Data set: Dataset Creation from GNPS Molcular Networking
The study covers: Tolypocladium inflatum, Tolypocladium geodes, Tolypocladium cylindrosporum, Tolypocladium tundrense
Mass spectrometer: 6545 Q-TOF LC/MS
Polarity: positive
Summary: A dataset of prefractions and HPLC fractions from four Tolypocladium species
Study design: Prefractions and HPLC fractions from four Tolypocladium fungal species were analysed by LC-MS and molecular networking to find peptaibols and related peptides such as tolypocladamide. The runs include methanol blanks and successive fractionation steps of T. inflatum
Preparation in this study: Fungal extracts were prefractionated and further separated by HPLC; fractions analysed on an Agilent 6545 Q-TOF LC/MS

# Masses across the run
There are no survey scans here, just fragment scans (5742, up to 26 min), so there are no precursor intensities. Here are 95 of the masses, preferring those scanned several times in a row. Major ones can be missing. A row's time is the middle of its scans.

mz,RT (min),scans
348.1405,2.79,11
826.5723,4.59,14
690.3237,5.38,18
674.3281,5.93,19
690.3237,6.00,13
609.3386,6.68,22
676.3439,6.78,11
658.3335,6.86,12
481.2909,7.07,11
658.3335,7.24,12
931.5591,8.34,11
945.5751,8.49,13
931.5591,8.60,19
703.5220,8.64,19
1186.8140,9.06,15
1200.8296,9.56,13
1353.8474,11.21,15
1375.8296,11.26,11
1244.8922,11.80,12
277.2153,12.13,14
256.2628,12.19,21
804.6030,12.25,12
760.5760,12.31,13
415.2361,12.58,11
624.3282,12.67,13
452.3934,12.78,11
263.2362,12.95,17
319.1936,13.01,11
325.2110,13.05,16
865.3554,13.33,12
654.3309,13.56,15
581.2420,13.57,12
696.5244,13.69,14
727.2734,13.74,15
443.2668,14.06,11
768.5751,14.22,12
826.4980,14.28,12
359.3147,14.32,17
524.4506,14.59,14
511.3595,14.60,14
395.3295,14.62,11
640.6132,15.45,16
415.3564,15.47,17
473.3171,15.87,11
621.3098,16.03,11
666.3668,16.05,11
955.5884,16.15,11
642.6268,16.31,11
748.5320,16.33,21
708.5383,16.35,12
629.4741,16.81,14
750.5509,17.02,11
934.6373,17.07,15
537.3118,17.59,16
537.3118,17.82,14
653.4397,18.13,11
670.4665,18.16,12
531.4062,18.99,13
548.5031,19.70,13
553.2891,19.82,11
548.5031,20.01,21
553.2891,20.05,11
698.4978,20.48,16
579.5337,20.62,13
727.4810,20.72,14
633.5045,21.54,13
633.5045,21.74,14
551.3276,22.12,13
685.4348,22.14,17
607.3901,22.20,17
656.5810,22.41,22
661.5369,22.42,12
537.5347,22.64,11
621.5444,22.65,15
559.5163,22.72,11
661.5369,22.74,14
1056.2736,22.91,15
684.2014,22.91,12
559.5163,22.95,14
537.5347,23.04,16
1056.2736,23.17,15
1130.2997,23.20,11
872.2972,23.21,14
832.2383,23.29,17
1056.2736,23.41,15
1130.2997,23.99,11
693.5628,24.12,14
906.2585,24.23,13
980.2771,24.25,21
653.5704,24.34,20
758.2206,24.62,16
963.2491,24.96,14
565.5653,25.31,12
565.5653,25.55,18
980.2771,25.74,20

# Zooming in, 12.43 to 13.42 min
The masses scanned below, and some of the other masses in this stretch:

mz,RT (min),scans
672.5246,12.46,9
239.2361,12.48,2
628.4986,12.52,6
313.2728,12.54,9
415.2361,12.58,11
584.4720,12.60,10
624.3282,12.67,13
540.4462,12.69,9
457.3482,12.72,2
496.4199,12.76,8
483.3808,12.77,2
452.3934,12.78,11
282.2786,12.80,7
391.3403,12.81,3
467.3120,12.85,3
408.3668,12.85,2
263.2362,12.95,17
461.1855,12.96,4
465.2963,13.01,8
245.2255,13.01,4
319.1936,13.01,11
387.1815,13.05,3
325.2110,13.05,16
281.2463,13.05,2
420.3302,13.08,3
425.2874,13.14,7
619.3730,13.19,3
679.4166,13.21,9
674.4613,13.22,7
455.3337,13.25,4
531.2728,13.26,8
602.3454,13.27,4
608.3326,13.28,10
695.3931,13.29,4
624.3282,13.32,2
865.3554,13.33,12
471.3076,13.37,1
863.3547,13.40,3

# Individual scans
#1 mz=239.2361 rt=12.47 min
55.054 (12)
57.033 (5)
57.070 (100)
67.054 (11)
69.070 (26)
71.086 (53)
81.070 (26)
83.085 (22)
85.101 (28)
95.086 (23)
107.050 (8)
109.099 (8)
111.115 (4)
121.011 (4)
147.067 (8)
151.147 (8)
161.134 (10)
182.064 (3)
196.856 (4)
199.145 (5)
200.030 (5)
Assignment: Peaks explained: 95.086 C7H11+, 85.101 C6H13+, 81.070 C6H9+, 71.086 C5H11+, 69.070 C5H9+, 57.070 C4H9+. Composition C16H31O+; not identified further. (p = 1.00) Class: Fatty Acyls. May be an in-source fragment.

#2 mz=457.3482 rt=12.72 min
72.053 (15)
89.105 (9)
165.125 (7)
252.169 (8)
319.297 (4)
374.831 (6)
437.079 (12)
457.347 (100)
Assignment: Composition C24H50NaO6+; not identified further. Another ion of the same compound would help confirm this.

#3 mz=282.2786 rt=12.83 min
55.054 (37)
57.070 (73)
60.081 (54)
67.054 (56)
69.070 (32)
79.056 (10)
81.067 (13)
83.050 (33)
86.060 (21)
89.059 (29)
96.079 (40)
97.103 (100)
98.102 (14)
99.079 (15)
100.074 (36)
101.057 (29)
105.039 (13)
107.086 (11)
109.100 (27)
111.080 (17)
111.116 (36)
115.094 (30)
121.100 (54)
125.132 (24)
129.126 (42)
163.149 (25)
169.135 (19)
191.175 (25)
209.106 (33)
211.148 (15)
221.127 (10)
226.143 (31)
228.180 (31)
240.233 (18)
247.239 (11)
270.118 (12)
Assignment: Fragments: 111.116 C8H15+, 83.050 C5H7O+, 67.054 C5H7+, 60.081 C3H10N+, 57.070 C4H9+, 55.054 C4H7+. Composition C18H36NO+; not identified further. Some main peaks are unassigned, so the spectrum may be mixed.

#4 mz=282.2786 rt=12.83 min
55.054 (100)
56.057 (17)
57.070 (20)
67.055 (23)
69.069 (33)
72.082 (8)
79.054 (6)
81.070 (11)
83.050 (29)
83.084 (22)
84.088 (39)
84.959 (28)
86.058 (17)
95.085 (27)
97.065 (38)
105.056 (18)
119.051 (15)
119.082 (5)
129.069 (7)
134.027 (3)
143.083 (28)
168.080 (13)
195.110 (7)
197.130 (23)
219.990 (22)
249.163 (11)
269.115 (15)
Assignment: Fragment formulas: 97.065 C6H9O+, 83.050 C5H7O+, 69.069 C5H9+, 55.054 C4H7+. Composition C18H36NO+; not identified further. (p = 0.98)

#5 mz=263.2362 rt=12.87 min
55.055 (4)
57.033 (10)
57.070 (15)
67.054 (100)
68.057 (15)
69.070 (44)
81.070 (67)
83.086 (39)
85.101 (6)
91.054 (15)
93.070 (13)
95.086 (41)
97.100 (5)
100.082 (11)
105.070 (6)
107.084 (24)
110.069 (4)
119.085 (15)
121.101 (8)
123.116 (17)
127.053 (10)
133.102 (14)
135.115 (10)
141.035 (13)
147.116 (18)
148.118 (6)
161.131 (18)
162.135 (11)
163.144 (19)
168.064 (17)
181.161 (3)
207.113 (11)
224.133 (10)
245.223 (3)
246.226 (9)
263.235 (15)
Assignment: Peaks explained: 81.070 C6H9+, 69.070 C5H9+, 67.054 C5H7+. Composition C18H31O+; not identified further. (p = 1.00)

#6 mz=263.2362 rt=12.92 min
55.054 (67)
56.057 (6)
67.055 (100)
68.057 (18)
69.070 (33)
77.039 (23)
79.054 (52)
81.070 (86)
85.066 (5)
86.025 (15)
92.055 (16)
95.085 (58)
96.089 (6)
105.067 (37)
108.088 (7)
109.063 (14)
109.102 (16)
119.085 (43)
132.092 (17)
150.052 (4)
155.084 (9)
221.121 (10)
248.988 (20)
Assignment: Assigned product ions: 81.070 C6H9+, 67.055 C5H7+, 55.054 C4H7+. Composition C18H31O+; not identified further. (p = 1.00)

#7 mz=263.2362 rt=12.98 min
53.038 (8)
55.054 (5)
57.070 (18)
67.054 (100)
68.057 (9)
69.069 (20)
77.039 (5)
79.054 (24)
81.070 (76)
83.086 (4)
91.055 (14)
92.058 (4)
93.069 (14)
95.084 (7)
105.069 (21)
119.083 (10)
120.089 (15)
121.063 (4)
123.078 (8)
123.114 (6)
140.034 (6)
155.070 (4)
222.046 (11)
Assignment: Peaks explained: 105.069 C8H9+, 81.070 C6H9+, 79.054 C6H7+, 69.069 C5H9+, 67.054 C5H7+, 57.070 C4H9+. Composition C18H31O+; not identified further. (p = 1.00) Class: Fatty Acyls.

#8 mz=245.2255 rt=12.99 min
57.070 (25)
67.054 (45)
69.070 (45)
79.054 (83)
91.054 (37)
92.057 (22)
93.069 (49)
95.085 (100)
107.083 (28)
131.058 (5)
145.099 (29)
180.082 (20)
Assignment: Peaks explained: 95.085 C7H11+, 93.069 C7H9+, 79.054 C6H7+, 69.070 C5H9+. Composition C18H29+; not identified further. (p = 0.95)

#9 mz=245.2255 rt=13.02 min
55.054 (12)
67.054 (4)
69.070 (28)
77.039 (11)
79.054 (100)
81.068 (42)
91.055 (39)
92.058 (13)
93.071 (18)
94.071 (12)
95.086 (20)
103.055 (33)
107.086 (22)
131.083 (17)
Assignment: Fragment formulas: 103.055 C8H7+, 91.055 C7H7+, 79.054 C6H7+, 69.070 C5H9+. Composition C18H29+; not identified further. (p = 0.98)

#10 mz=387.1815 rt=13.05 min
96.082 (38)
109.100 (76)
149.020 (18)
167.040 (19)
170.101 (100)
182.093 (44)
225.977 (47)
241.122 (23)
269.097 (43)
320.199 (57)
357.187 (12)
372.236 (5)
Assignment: Mass differences fit C6H10O4 to 241.122. Small ions: 109.100 C8H13+, 96.082 C6H10N+.

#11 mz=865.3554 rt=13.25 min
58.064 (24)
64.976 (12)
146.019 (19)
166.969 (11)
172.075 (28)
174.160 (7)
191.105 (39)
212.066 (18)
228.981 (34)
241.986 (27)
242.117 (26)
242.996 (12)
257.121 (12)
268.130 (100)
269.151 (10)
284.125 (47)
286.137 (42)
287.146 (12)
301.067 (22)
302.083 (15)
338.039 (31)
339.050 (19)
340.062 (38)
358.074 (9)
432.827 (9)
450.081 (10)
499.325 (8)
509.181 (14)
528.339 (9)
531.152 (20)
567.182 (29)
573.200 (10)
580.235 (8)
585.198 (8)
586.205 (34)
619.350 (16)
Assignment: Small ions: 174.160 C8H20N3O+, 58.064 C3H8N+.

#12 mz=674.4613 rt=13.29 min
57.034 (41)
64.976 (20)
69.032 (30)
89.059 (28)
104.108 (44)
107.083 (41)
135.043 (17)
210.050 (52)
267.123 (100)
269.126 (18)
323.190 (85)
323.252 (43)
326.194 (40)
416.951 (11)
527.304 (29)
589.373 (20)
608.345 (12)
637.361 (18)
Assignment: Composition C39H64NO8+; not identified further. A better scan would help confirm this.

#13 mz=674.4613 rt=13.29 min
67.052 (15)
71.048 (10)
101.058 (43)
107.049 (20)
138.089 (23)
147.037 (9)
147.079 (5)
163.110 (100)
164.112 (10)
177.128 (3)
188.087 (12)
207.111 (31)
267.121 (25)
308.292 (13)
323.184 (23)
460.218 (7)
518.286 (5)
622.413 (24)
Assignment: Composition C39H64NO8+; not identified further. A better scan would help confirm this.

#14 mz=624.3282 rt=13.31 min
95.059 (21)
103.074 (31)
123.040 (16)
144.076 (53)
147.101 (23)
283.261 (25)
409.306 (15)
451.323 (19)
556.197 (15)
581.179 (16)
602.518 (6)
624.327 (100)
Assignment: Tentative composition C37H47NNaO6+. Another ion of the same compound would help confirm this.

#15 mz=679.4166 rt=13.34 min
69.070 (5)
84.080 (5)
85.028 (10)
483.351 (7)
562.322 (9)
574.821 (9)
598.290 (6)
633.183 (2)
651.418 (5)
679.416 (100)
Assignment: Small ions: 85.028 C4H5O2+, 69.070 C5H9+.

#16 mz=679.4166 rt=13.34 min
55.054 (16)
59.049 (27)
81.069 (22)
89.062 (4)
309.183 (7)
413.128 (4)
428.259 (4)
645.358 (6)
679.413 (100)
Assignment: Tentative composition C39H60NaO8+. Another ion of the same compound would help confirm this. (p = 0.71)

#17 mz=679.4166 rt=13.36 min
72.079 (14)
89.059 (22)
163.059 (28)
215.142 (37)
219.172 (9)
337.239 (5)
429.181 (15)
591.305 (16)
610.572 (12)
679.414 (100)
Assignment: Tentative composition C39H60NaO8+. Another ion of the same compound would help confirm this.

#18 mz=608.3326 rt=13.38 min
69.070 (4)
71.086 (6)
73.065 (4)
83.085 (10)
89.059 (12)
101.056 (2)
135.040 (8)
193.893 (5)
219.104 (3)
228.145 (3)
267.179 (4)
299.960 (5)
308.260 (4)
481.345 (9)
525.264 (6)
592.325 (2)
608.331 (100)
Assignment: Small ions: 83.085 C6H11+, 73.065 C4H9O+, 71.086 C5H11+, 69.070 C5H9+.

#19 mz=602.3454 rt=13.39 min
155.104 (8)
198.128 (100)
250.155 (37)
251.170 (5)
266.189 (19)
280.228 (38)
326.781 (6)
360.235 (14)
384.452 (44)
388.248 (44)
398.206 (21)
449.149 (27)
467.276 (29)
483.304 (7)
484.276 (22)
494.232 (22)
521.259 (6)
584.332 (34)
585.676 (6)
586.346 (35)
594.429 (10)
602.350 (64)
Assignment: Tentative composition C37H48NO6+. A better scan would help confirm this. (p = 0.78).
Candidates for C37H47NO6 [M+H]+, with the chance of each:
Janthitrem A, C=C(C)C1OC2CCC3(C)C4(C)c5[nH]c6cc7c(cc6c5CC4CCC3(O)C23OC3C1O)C(O)C1C7=CC(C)(C)OC1(C)C (0.06)
CC(C)=CCc1cccc2[nH]c3c(c12)CC1CCC2(O)C45OC4C4OC(C6OC6(C)C)OC(C)(C)C4OC5=CCC2(C)C31C (0.06)
CC(C)=CCc1ccc2c3c([nH]c2c1)C1(C)C(CCC2(O)C45OC4C4OC(C6OC6(C)C)OC(C)(C)C4OC5=CCC12C)C3 (0.03)
something else (0.85)

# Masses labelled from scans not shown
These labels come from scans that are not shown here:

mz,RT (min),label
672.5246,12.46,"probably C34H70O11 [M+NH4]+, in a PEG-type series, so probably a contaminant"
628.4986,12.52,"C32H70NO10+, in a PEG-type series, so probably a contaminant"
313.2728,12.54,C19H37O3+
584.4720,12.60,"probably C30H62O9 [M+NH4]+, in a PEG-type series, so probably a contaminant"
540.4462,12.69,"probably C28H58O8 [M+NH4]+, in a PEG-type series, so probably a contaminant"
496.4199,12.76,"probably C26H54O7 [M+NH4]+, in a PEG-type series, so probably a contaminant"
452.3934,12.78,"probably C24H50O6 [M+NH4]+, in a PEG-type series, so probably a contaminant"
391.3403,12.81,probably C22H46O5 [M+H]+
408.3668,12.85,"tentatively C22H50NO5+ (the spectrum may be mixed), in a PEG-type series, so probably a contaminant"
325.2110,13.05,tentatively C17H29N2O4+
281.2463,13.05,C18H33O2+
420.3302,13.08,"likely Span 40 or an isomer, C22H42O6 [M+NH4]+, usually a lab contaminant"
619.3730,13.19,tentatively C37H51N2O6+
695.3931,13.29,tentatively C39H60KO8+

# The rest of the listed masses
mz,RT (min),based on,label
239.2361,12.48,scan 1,C16H31O+
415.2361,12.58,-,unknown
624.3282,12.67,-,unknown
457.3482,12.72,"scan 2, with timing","probably [M+Na]+ of the molecule that gives 452.3934 (C24H50O6), in a PEG-type series, so probably a contaminant"
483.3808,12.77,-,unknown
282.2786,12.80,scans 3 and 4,probably C18H36NO+ (the spectrum may be mixed)
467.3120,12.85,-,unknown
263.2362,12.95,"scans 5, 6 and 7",C18H31O+
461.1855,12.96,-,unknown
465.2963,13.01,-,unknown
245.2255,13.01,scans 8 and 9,C18H29+
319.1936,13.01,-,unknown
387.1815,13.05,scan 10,unknown
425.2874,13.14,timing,"probably [M+Na]+ of the molecule that gives 420.3302 (likely Span 40 or an isomer), usually a lab contaminant"
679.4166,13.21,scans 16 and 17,tentatively C39H60NaO8+
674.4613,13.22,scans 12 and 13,probably C39H64NO8+
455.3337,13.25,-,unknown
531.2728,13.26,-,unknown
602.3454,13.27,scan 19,tentatively C37H48NO6+
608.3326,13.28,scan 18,unknown
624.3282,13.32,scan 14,tentatively C37H47NNaO6+
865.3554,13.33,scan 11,unknown
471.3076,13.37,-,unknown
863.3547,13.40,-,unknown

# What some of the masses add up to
- At 12.78 min, 2 masses probably come from one molecule, C24H50O6, in a PEG-type series, so probably a contaminant: 452.3934 [M+NH4]+ and 457.3482 [M+Na]+.
- At 13.08 min, 2 masses probably come from one molecule, likely Span 40 or an isomer (C22H42O6), usually a lab contaminant: 420.3302 [M+NH4]+ and 425.2874 [M+Na]+.